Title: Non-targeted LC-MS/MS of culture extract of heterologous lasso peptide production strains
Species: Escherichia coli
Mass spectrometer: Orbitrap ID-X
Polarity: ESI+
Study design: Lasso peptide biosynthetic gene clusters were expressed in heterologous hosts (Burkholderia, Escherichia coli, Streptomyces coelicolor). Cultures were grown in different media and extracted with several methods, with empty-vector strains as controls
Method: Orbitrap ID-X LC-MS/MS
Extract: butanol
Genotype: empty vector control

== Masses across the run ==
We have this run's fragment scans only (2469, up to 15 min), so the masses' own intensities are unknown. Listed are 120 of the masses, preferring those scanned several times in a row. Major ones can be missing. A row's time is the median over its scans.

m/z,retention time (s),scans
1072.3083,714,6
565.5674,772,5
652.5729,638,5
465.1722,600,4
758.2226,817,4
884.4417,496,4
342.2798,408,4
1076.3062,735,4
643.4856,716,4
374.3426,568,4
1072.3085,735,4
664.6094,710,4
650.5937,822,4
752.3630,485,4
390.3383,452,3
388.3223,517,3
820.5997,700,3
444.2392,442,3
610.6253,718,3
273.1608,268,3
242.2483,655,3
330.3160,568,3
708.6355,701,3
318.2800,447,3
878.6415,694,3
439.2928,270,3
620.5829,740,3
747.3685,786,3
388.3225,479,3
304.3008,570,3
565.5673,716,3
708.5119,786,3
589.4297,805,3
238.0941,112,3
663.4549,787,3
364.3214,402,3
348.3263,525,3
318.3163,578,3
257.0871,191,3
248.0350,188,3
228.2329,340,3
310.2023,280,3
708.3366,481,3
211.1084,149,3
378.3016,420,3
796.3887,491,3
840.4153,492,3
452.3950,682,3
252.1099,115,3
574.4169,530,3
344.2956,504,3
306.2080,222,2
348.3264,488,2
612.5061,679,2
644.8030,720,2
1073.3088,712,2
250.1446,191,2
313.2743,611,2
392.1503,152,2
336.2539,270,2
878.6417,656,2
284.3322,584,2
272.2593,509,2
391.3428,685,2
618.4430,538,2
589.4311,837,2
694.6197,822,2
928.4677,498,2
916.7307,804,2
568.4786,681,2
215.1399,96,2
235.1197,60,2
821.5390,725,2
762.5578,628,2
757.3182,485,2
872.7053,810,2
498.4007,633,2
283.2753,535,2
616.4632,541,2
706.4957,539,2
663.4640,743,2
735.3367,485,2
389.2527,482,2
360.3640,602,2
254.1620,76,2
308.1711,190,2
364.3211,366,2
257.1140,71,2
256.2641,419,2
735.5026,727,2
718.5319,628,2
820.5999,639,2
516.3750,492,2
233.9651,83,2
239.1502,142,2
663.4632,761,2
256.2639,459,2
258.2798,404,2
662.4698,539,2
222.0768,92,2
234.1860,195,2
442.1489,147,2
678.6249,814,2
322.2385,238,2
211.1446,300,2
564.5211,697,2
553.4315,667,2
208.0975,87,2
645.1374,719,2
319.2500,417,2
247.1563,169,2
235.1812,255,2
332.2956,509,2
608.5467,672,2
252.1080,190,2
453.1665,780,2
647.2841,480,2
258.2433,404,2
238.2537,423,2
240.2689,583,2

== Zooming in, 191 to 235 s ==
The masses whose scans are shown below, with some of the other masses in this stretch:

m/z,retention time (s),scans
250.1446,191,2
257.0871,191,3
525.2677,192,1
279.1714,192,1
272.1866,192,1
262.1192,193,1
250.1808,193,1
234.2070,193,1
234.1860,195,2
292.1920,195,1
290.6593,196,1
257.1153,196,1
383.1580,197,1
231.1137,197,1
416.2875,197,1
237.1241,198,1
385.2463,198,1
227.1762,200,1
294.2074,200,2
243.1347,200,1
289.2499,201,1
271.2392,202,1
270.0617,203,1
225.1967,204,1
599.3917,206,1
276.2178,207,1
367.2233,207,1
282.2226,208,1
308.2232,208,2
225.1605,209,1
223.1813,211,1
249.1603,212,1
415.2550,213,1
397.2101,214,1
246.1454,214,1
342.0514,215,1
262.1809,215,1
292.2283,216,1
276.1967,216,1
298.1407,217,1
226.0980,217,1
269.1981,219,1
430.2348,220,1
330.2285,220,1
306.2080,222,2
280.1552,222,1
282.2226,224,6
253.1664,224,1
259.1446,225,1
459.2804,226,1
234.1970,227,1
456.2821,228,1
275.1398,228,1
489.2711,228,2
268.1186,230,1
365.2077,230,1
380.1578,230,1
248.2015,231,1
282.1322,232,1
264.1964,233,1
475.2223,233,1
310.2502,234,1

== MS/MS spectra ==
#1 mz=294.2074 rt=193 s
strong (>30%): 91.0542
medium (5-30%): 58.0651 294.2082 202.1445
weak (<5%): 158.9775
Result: Best ion formula, uncertain: C17H28NO3+.
Peak formulas, by exact mass: m/z 58.0651 C3H8N+ | m/z 91.0542 C7H7+ | m/z 202.1445 C10H20NO3+ (loss of C7H8) | m/z 294.2082 C17H28NO3+ (precursor)

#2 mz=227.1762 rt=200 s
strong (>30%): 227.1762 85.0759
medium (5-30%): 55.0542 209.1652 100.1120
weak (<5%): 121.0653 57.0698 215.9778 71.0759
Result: Ion formula C12H23N2O2+; adduct and structure open.
Peak formulas, by exact mass: m/z 55.0542 C4H7+ | m/z 57.0698 C4H9+ | m/z 85.0759 C4H9N2+ | m/z 100.1120 C6H14N+ | m/z 121.0653 C8H9O+ | m/z 209.1652 C12H21N2O+ (loss of H2O) | m/z 227.1762 C12H23N2O2+ (precursor)

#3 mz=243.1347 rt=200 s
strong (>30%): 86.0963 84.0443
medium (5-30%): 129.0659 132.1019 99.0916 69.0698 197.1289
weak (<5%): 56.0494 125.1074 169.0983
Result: Ion formula C11H19N2O4+; adduct and structure open.
Peak formulas, by exact mass: m/z 69.0698 C5H9+ | m/z 84.0443 C4H6NO+ | m/z 86.0963 C5H12N+ | m/z 99.0916 C5H11N2+ | m/z 129.0659 C5H9N2O2+ | m/z 132.1019 C6H14NO2+ | m/z 197.1289 C10H17N2O2+ (loss of CH2O2)

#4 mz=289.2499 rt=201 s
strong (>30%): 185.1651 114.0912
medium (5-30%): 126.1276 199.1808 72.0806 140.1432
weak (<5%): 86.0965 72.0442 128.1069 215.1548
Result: By mass alone: 140.1432 C9H18N+, 126.1276 C8H16N+, 114.0912 C6H12NO+, 72.0806 C4H10N+. Formula candidates: C15H33N2O3+, score 0.37.

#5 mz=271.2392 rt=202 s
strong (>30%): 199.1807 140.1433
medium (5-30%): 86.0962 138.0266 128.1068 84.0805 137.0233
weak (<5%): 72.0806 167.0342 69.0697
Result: By mass alone: 140.1433 C9H18N+, 128.1068 C7H14NO+, 86.0962 C5H12N+, 84.0805 C5H10N+. Commonly read as 86.0962 (leucine or isoleucine immonium), though other structures fit. Formula candidates: C15H31N2O2+, score 0.47.

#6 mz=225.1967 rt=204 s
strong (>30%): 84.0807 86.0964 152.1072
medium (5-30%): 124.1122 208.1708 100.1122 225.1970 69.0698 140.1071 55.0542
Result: C13H25N2O+; most likely C13H24N2O as [M+H]+. No structure assigned.
Peak formulas, by exact mass: m/z 55.0542 C4H7+ | m/z 69.0698 C5H9+ | m/z 84.0807 C5H10N+ | m/z 86.0964 C5H12N+ | m/z 100.1122 C6H14N+ | m/z 124.1122 C8H14N+ | m/z 140.1071 C8H14NO+ (loss of C5H11N) | m/z 152.1072 C9H14NO+ (loss of C4H11N) | m/z 225.1970 C13H25N2O+ (precursor)

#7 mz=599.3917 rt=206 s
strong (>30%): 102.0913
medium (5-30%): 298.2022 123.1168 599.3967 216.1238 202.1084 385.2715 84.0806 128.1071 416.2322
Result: By mass alone: 128.1071 C7H14NO+, 123.1168 C9H15+, 102.0913 C5H12NO+, 84.0806 C5H10N+.

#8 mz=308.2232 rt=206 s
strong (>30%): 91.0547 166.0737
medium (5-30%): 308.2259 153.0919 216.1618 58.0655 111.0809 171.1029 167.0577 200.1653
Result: Best ion formula, uncertain: C18H30NO3+.
Peak formulas, by exact mass: m/z 58.0655 C3H8N+ | m/z 91.0547 C7H7+ | m/z 111.0809 C7H11O+ | m/z 153.0919 C9H13O2+ | m/z 200.1653 C11H22NO2+

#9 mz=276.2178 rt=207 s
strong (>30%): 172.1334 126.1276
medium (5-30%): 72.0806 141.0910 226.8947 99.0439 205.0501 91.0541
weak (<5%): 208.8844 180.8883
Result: Best ion formula, uncertain: C14H30NO4+.
Peak formulas, by exact mass: m/z 72.0806 C4H10N+ | m/z 91.0541 C7H7+ | m/z 99.0439 C5H7O2+ | m/z 126.1276 C8H16N+ | m/z 141.0910 C8H13O2+ | m/z 172.1334 C9H18NO2+

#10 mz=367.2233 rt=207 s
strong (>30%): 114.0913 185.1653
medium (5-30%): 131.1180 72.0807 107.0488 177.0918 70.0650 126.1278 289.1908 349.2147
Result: C19H31N2O5+; most likely C19H30N2O5 as [M+H]+. No structure assigned.
Peak formulas, by exact mass: m/z 70.0650 C4H8N+ | m/z 72.0807 C4H10N+ | m/z 107.0488 C7H7O+ | m/z 114.0913 C6H12NO+ | m/z 126.1278 C8H16N+ | m/z 131.1180 C6H15N2O+ | m/z 177.0918 C11H13O2+ | m/z 185.1653 C10H21N2O+ | m/z 289.1908 C17H25N2O2+ (loss of C2H6O3)

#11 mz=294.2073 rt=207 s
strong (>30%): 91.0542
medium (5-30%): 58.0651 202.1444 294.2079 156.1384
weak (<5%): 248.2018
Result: Best ion formula, uncertain: C17H28NO3+.
Peak formulas, by exact mass: m/z 58.0651 C3H8N+ | m/z 91.0542 C7H7+ | m/z 156.1384 C9H18NO+ | m/z 202.1444 C10H20NO3+ (loss of C7H8) | m/z 294.2079 C17H28NO3+ (precursor)

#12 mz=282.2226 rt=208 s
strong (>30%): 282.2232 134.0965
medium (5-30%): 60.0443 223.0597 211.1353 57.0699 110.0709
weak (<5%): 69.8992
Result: Likely DBDPA, CC(C)(C)c1ccc(Nc2ccc(C(C)(C)C)cc2)cc1 (C20H27N, [M+H]+).
Peak formulas, by exact mass: m/z 57.0699 C4H9+ from *C(C)(C)C | m/z 134.0965 C9H12N+ | m/z 282.2232 C20H28N+ (precursor)
Structure candidates for C20H27N [M+H]+, most likely first: DBDPA, CC(C)(C)c1ccc(Nc2ccc(C(C)(C)C)cc2)cc1: 82% | something else: 18%

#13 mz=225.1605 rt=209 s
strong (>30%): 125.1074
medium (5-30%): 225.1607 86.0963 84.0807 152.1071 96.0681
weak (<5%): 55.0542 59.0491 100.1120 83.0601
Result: Best ion formula, uncertain: C12H21N2O2+.
Peak formulas, by exact mass: m/z 55.0542 C4H7+ | m/z 59.0491 C3H7O+ | m/z 84.0807 C5H10N+ | m/z 86.0963 C5H12N+ | m/z 100.1120 C6H14N+ | m/z 125.1074 C7H13N2+ | m/z 152.1071 C9H14NO+ (loss of C3H7NO) | m/z 225.1607 C12H21N2O2+ (precursor)

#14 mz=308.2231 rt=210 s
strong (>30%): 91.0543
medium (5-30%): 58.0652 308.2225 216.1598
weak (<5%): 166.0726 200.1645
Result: Best ion formula, uncertain: C18H30NO3+.
Peak formulas, by exact mass: m/z 58.0652 C3H8N+ | m/z 91.0543 C7H7+ | m/z 216.1598 C11H22NO3+ (loss of C7H8) | m/z 308.2225 C18H30NO3+ (precursor)

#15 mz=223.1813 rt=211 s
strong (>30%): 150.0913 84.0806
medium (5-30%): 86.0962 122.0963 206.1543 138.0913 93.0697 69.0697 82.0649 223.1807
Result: C13H23N2O+; most likely C13H22N2O as [M+H]+. No structure assigned.
Peak formulas, by exact mass: m/z 69.0697 C5H9+ | m/z 82.0649 C5H8N+ | m/z 84.0806 C5H10N+ | m/z 86.0962 C5H12N+ | m/z 93.0697 C7H9+ | m/z 122.0963 C8H12N+ | m/z 138.0913 C8H12NO+ (loss of C5H11N) | m/z 150.0913 C9H12NO+ (loss of C4H11N) | m/z 206.1543 C13H20NO+ (loss of NH3) | m/z 223.1807 C13H23N2O+ (precursor)

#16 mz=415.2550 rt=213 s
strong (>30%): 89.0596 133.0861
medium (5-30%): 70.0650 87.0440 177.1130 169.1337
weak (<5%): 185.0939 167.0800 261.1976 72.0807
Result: By mass alone: 169.1337 C9H17N2O+, 133.0861 C6H13O3+, 89.0596 C4H9O2+, 87.0440 C4H7O2+, 70.0650 C4H8N+. Commonly read as 133.0861 (polyethylene glycol unit), 89.0596 (polyethylene glycol unit), 70.0650 (proline immonium), though other structures fit.

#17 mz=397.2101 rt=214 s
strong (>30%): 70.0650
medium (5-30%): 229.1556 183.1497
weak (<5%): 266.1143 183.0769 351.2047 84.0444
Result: C18H29N4O6+; most likely C18H28N4O6 as [M+H]+. No structure assigned.
Peak formulas, by exact mass: m/z 70.0650 C4H8N+ | m/z 183.1497 C10H19N2O+ | m/z 229.1556 C11H21N2O3+
Structure candidates for C18H28N4O6 [M+H]+, most likely first: CCC(C)C(NC(=O)C1CCCN1C(=O)CNC(=O)C1CCC(=O)N1)C(=O)O (in silico): 11% | CC(C)CC(NC(=O)C1CCCN1C(=O)CNC(=O)C1CCC(=O)N1)C(=O)O (in silico): 3% | something else: 86%

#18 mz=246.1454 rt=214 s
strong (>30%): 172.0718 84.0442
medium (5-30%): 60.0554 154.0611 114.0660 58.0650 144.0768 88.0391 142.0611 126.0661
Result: C10H20N3O4+; most likely C10H19N3O4 as [M+H]+. No structure assigned.
Peak formulas, by exact mass: m/z 58.0650 C3H8N+ | m/z 84.0442 C4H6NO+ | m/z 88.0391 C3H6NO2+ | m/z 114.0660 C4H8N3O+ | m/z 126.0661 C5H8N3O+ | m/z 142.0611 C5H8N3O2+ | m/z 144.0768 C5H10N3O2+ | m/z 172.0718 C6H10N3O3+ (loss of C4H10O)

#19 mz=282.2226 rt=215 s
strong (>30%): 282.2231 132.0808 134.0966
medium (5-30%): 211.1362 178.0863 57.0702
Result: Tentatively DBDPA, CC(C)(C)c1ccc(Nc2ccc(C(C)(C)C)cc2)cc1 (C20H27N, [M+H]+).
Peak formulas, by exact mass: m/z 57.0702 C4H9+ | m/z 132.0808 C9H10N+ | m/z 134.0966 C9H12N+ | m/z 211.1362 C15H17N+• | m/z 282.2231 C20H28N+ (precursor)
Structure candidates for C20H27N [M+H]+, most likely first: DBDPA, CC(C)(C)c1ccc(Nc2ccc(C(C)(C)C)cc2)cc1: 65% | something else: 35%

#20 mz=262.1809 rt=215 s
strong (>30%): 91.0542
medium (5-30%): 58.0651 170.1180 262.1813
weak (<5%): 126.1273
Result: Ion formula C16H24NO2+; adduct and structure open.
Peak formulas, by exact mass: m/z 58.0651 C3H8N+ | m/z 91.0542 C7H7+ | m/z 170.1180 C9H16NO2+ (loss of C7H8) | m/z 262.1813 C16H24NO2+ (precursor)

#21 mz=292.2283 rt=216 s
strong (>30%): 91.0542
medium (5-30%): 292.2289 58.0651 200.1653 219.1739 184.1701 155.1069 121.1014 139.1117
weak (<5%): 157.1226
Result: C18H30NO2+; most likely C18H30NO2 as [M]+. No structure assigned. Class: Benzene and substituted derivatives.
Peak formulas, by exact mass: m/z 58.0651 C3H8N+ | m/z 91.0542 C7H7+ | m/z 121.1014 C9H13+ | m/z 139.1117 C9H15O+ | m/z 155.1069 C9H15O2+ | m/z 157.1226 C9H17O2+ | m/z 184.1701 C11H22NO+ | m/z 200.1653 C11H22NO2+ (loss of C7H8) | m/z 219.1739 C15H23O+ (loss of C3H7NO) | m/z 292.2289 C18H30NO2+ (precursor)
Structure candidates for C18H30NO2 [M]+, most likely first: C[N+](C)(CCCCCCCCC(=O)O)Cc1ccccc1 (in silico): 13% | something else: 87%

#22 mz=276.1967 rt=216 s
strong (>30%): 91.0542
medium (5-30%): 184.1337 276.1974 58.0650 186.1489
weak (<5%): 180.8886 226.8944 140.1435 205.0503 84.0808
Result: Ion formula C17H26NO2+; adduct and structure open. Class: Benzene and substituted derivatives.
Peak formulas, by exact mass: m/z 58.0650 C3H8N+ | m/z 91.0542 C7H7+ | m/z 184.1337 C10H18NO2+ (loss of C7H8) | m/z 186.1489 C10H20NO2+ (loss of C7H6) | m/z 276.1974 C17H26NO2+ (precursor)

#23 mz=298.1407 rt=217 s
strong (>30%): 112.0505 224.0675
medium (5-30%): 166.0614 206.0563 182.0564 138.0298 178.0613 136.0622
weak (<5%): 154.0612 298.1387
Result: Formula candidates: C13H20N3O5+, score 0.73. If right, neutral C13H19N3O5, [M+H]+. Under C13H20N3O5+: peaks explained: 182.0564 C7H8N3O3+, 178.0613 C8H8N3O2+, 166.0614 C7H8N3O2+, 138.0298 C5H4N3O2+, 112.0505 C4H6N3O+.

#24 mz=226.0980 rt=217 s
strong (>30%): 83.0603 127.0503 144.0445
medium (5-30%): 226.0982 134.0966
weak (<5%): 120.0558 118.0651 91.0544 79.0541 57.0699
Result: C13H12N3O+; most likely C13H11N3O as [M+H]+. No structure assigned.
Peak formulas, by exact mass: m/z 79.0541 C6H7+ | m/z 83.0603 C4H7N2+ | m/z 91.0544 C7H7+ | m/z 118.0651 C8H8N+ | m/z 120.0558 C6H6N3+ | m/z 144.0445 C9H6NO+ (loss of C4H6N2) | m/z 226.0982 C13H12N3O+ (precursor)
Structure candidates for C13H11N3O [M+H]+, most likely first: 1H-indol-3-yl-(1-methylimidazol-2-yl)methanone, Cn1ccnc1C(=O)c1c[nH]c2ccccc12: 15% | Cc1c[nH]c(C(=O)c2c[nH]c3ccccc23)n1 (in silico): 3% | something else: 82%

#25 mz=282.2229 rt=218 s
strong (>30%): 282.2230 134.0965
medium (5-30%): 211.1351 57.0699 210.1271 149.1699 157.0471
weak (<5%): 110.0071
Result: Tentatively N-phenyl-4-(2,4,4-trimethylpentan-2-yl)aniline, CC(C)(C)CC(C)(C)c1ccc(Nc2ccccc2)cc1 (C20H27N, [M+H]+).
Peak formulas, by exact mass: m/z 57.0699 C4H9+ | m/z 134.0965 C9H12N+ | m/z 210.1271 C15H16N+ (loss of C5H12) | m/z 211.1351 C15H17N+• | m/z 282.2230 C20H28N+ (precursor)
Structure candidates for C20H27N [M+H]+, most likely first: N-phenyl-4-(2,4,4-trimethylpentan-2-yl)aniline, CC(C)(C)CC(C)(C)c1ccc(Nc2ccccc2)cc1: 55% | DBDPA, CC(C)(C)c1ccc(Nc2ccc(C(C)(C)C)cc2)cc1: 10% | 4-(2-methylheptan-2-yl)-N-phenylaniline, CCCCCC(C)(C)c1ccc(Nc2ccccc2)cc1: 6% | something else: 29%

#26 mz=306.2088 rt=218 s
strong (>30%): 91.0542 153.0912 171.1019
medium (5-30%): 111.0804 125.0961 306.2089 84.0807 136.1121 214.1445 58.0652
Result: By mass alone: 91.0542 C7H7+, 84.0807 C5H10N+, 58.0652 C3H8N+. Commonly read as 91.0542 (benzyl or tropylium), though other structures fit.

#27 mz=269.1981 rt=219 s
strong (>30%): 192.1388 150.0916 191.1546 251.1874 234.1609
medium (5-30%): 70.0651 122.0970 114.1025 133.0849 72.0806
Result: Best formula C13H24N4O2 as [M+H]+; not identified further.
Peak formulas, by exact mass: m/z 70.0651 C4H8N+ | m/z 72.0806 C4H10N+ | m/z 114.1025 C5H12N3+ | m/z 122.0970 C8H12N+ | m/z 150.0916 C9H12NO+ | m/z 191.1546 C12H19N2+ (loss of CH6N2O2) | m/z 192.1388 C12H18NO+ (loss of CH7N3O) | m/z 234.1609 C13H20N3O+ (loss of H2O + NH3) | m/z 251.1874 C13H23N4O+ (loss of H2O)

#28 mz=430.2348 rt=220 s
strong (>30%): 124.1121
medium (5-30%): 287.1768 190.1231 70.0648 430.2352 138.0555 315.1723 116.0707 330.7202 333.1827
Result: By mass alone: 124.1121 C8H14N+, 116.0707 C5H10NO2+, 70.0648 C4H8N+.

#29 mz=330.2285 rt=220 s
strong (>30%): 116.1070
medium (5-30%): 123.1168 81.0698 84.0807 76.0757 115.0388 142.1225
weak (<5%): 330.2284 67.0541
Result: C17H32NO5+; most likely C17H31NO5 as [M+H]+. No structure assigned.
Peak formulas, by exact mass: m/z 76.0757 C3H10NO+ | m/z 81.0698 C6H9+ | m/z 84.0807 C5H10N+ | m/z 115.0388 C5H7O3+ | m/z 116.1070 C6H14NO+ | m/z 123.1168 C9H15+ | m/z 142.1225 C8H16NO+ | m/z 330.2284 C17H32NO5+ (precursor)
Structure candidates for C17H31NO5 [M+H]+, most likely first: COCCN1C(C)(C)CC(OC(=O)CCCC(=O)O)CC1(C)C (in silico): 9% | COCCN1C(C)(C)CC(OC(=O)CCC(=O)OC)CC1(C)C (in silico): 6% | something else: 85%

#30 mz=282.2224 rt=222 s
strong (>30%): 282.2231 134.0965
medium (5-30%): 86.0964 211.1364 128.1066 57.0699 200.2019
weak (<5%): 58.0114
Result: Likely DBDPA, CC(C)(C)c1ccc(Nc2ccc(C(C)(C)C)cc2)cc1 (C20H27N, [M+H]+).
Peak formulas, by exact mass: m/z 57.0699 C4H9+ from *C(C)(C)C | m/z 86.0964 C5H12N+ | m/z 134.0965 C9H12N+ | m/z 211.1364 C15H17N+• | m/z 282.2231 C20H28N+ (precursor)
Structure candidates for C20H27N [M+H]+, most likely first: DBDPA, CC(C)(C)c1ccc(Nc2ccc(C(C)(C)C)cc2)cc1: 82% | something else: 18%

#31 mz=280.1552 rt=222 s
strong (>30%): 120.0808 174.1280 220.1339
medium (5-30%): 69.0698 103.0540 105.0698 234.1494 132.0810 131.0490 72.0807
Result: Ion formula C15H22NO4+; adduct and structure open. Class: Carboxylic acids and derivatives.
Peak formulas, by exact mass: m/z 69.0698 C5H9+ | m/z 72.0807 C4H10N+ | m/z 103.0540 C8H7+ | m/z 105.0698 C8H9+ | m/z 120.0808 C8H10N+ | m/z 131.0490 C9H7O+ | m/z 132.0810 C9H10N+ | m/z 174.1280 C12H16N+ | m/z 220.1339 C13H18NO2+ (loss of C2H4O2) | m/z 234.1494 C14H20NO2+ (loss of CH2O2)

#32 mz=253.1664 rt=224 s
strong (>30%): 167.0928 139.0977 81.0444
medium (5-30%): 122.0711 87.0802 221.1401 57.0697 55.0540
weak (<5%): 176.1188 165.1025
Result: C12H21N4O2+; most likely C12H20N4O2 as [M+H]+. No structure assigned.
Peak formulas, by exact mass: m/z 55.0540 C4H7+ | m/z 57.0697 C4H9+ | m/z 81.0444 C4H5N2+ | m/z 87.0802 C5H11O+ | m/z 122.0711 C6H8N3+ | m/z 139.0977 C6H11N4+ | m/z 165.1025 C9H13N2O+ (loss of C3H8N2O) | m/z 167.0928 C7H11N4O+ (loss of C5H10O) | m/z 176.1188 C10H14N3+ (loss of C2H7NO2)

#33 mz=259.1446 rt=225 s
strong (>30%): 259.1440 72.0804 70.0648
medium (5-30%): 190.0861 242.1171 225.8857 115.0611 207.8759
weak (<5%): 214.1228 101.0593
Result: Ion formula C15H19N2O2+; adduct and structure open.
Peak formulas, by exact mass: m/z 70.0648 C4H8N+ | m/z 72.0804 C4H10N+ | m/z 190.0861 C11H12NO2+ (loss of C4H7N) | m/z 242.1171 C15H16NO2+ (loss of NH3) | m/z 259.1440 C15H19N2O2+ (precursor)

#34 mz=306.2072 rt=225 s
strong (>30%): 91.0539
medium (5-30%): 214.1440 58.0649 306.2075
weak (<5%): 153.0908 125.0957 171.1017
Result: Level 4: C18H27NO3 | [M+H]+.
Peak formulas, by exact mass: m/z 58.0649 C3H8N+ | m/z 91.0539 C7H7+ | m/z 214.1440 C11H20NO3+ (loss of C7H8) | m/z 306.2075 C18H28NO3+ (precursor)

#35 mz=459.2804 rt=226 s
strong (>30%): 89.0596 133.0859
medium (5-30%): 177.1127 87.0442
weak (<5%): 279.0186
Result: [M+H]+ of C20H42O11: decaethylene glycol, OCCOCCOCCOCCOCCOCCOCCOCCOCCOCCO.
Peak formulas, by exact mass: m/z 87.0442 C4H7O2+ | m/z 89.0596 C4H9O2+ from *CCOCCO | m/z 133.0859 C6H13O3+ from *CCOCCOCCO | m/z 177.1127 C8H17O4+ from *CCOCCOCCOCCO
Structure candidates for C20H42O11 [M+H]+, most likely first: decaethylene glycol, OCCOCCOCCOCCOCCOCCOCCOCCOCCOCCO: 92% | something else: 8%

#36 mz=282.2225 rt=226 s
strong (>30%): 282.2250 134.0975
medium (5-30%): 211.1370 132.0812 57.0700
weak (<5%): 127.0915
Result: By mass alone: 132.0812 C9H10N+, 57.0700 C4H9+.

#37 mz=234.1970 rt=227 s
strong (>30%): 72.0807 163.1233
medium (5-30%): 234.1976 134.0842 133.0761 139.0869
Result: C14H24N3+; most likely C14H23N3 as [M+H]+. No structure assigned.
Peak formulas, by exact mass: m/z 72.0807 C4H10N+ | m/z 133.0761 C8H9N2+ | m/z 134.0842 C8H10N2+• | m/z 163.1233 C10H15N2+ (loss of C4H9N) | m/z 234.1976 C14H24N3+ (precursor)
Structure candidates for C14H23N3 [M+H]+, most likely first: 4-(4-phenylpiperazin-1-yl)butan-1-amine, NCCCCN1CCN(c2ccccc2)CC1: 9% | N-ethyl-3-(5,6,7,8-tetrahydroquinazolin-4-yl)butan-2-amine, CCNC(C)C(C)c1ncnc2c1CCCC2: 4% | something else: 87%

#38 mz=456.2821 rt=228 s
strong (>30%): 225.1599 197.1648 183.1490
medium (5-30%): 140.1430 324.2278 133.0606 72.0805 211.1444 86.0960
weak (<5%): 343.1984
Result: C21H38N5O6+; most likely C21H37N5O6 as [M+H]+. No structure assigned. A better scan would help confirm this.
Peak formulas, by exact mass: m/z 72.0805 C4H10N+ | m/z 86.0960 C5H12N+ | m/z 133.0606 C4H9N2O3+ | m/z 140.1430 C9H18N+ | m/z 183.1490 C10H19N2O+ | m/z 197.1648 C11H21N2O+ | m/z 211.1444 C11H19N2O2+ | m/z 225.1599 C12H21N2O2+ | m/z 324.2278 C17H30N3O3+ | m/z 343.1984 C15H27N4O5+

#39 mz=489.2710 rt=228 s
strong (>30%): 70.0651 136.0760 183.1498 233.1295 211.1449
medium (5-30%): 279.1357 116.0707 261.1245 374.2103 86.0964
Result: [M+H]+ of C25H36N4O6; a weak lead is CC(C)CC(N)C(=O)N1CCCC1C(=O)NC(Cc1ccc(O)cc1)C(=O)N1CCCC1C(=O)O or something close to it. Class: Polypeptides.
Peak formulas, by exact mass: m/z 70.0651 C4H8N+ | m/z 86.0964 C5H12N+ | m/z 116.0707 C5H10NO2+ | m/z 136.0760 C8H10NO+ | m/z 183.1498 C10H19N2O+ | m/z 211.1449 C11H19N2O2+ | m/z 279.1357 C17H17N3O+• | m/z 374.2103 C23H26N4O+•

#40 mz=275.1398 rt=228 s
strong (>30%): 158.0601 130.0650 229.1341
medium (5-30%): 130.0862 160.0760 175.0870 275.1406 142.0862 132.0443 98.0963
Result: C15H19N2O3+; most likely C15H18N2O3 as [M+H]+. No structure assigned. Class: Carboxylic acids and derivatives.
Peak formulas, by exact mass: m/z 98.0963 C6H12N+ | m/z 130.0650 C9H8N+ | m/z 130.0862 C6H12NO2+ | m/z 132.0443 C8H6NO+ | m/z 142.0862 C7H12NO2+ | m/z 158.0601 C10H8NO+ | m/z 160.0760 C10H10NO+ | m/z 175.0870 C10H11N2O+ | m/z 229.1341 C14H17N2O+ (loss of CH2O2) | m/z 275.1406 C15H19N2O3+ (precursor)
Structure candidates for C15H18N2O3 [M+H]+, most likely first: CC(C)C1NC(C(=O)O)CC12C(=O)Nc1ccccc12 (in silico): 16% | something else: 84%

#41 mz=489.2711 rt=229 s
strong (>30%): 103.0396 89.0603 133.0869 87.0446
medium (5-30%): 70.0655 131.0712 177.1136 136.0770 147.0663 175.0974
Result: C25H37N4O6+; most likely C25H36N4O6 as [M+H]+. No structure assigned. A better scan would help confirm this.
Peak formulas, by exact mass: m/z 70.0655 C4H8N+ | m/z 87.0446 C4H7O2+ | m/z 103.0396 C4H7O3+ | m/z 131.0712 C6H11O3+ | m/z 147.0663 C7H7N4+

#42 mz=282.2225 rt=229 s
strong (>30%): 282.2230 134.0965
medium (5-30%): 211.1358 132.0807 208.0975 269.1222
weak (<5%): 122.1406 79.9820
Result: C20H28N+; most likely C20H27N as [M+H]+. No structure assigned.
Peak formulas, by exact mass: m/z 132.0807 C9H10N+ | m/z 134.0965 C9H12N+ | m/z 211.1358 C15H17N+• | m/z 282.2230 C20H28N+ (precursor)
Structure candidates for C20H27N [M+H]+, most likely first: DBDPA, CC(C)(C)c1ccc(Nc2ccc(C(C)(C)C)cc2)cc1: 49% | something else: 51%

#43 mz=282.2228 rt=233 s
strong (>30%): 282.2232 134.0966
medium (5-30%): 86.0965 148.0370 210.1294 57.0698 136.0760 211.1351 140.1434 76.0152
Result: Tentatively DBDPA, CC(C)(C)c1ccc(Nc2ccc(C(C)(C)C)cc2)cc1 (C20H27N, [M+H]+).
Peak formulas, by exact mass: m/z 57.0698 C4H9+ | m/z 86.0965 C5H12N+ | m/z 134.0966 C9H12N+ | m/z 140.1434 C9H18N+ | m/z 282.2232 C20H28N+ (precursor)
Structure candidates for C20H27N [M+H]+, most likely first: DBDPA, CC(C)(C)c1ccc(Nc2ccc(C(C)(C)C)cc2)cc1: 57% | N-phenyl-4-(2,4,4-trimethylpentan-2-yl)aniline, CC(C)(C)CC(C)(C)c1ccc(Nc2ccccc2)cc1: 5% | something else: 38%

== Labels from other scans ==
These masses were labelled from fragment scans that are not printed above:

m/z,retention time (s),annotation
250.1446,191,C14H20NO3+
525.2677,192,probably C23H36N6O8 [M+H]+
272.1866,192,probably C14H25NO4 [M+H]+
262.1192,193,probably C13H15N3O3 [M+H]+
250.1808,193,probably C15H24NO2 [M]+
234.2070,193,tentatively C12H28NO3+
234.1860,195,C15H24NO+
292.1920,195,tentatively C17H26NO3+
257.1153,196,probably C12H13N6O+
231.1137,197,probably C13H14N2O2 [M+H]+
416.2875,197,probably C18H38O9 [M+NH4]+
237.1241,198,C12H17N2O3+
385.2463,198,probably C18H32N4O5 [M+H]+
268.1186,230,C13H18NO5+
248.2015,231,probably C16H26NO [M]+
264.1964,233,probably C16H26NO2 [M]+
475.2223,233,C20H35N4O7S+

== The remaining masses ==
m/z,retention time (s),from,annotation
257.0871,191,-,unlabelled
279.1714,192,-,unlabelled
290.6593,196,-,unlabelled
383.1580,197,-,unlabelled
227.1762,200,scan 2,C12H23N2O2+
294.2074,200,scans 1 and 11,tentatively C17H28NO3+
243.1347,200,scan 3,C11H19N2O4+
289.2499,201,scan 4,unlabelled
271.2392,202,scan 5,unlabelled
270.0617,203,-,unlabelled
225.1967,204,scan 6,probably C13H24N2O [M+H]+
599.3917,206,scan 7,unlabelled
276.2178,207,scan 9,tentatively C14H30NO4+
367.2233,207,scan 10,probably C19H30N2O5 [M+H]+
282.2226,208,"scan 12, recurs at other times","likely DBDPA, C20H27N [M+H]+, usually a lab contaminant (perhaps background, or a peak's tail)"
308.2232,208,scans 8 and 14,tentatively C18H30NO3+
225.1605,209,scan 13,tentatively C12H21N2O2+
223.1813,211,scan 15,probably C13H22N2O [M+H]+
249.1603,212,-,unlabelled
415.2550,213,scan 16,unlabelled
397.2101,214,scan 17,probably C18H28N4O6 [M+H]+
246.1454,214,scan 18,probably C10H19N3O4 [M+H]+
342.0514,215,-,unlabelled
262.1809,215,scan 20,C16H24NO2+
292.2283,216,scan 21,probably C18H30NO2 [M]+
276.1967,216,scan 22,C17H26NO2+
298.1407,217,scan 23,unlabelled
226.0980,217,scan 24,probably C13H11N3O [M+H]+
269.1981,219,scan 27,probably C13H24N4O2 [M+H]+
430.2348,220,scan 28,unlabelled
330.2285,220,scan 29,probably C17H31NO5 [M+H]+
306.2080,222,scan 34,probably C18H27NO3 [M+H]+
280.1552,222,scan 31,C15H22NO4+
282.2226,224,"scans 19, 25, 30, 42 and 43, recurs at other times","likely DBDPA, C20H27N [M+H]+, usually a lab contaminant (perhaps background, or a peak's tail)"
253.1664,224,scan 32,probably C12H20N4O2 [M+H]+
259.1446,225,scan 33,C15H19N2O2+
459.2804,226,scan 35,"decaethylene glycol, C20H42O11 [M+H]+, usually a lab contaminant"
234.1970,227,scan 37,probably C14H23N3 [M+H]+
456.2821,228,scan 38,probably C21H37N5O6 [M+H]+
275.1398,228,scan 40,probably C15H18N2O3 [M+H]+
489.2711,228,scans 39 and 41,"tentatively CC(C)CC(N)C(=O)N1CCCC1C(=O)NC(Cc1ccc(O)cc1)C(=O)N1CCCC1C(=O)O or an isomer, C25H36N4O6 [M+H]+"
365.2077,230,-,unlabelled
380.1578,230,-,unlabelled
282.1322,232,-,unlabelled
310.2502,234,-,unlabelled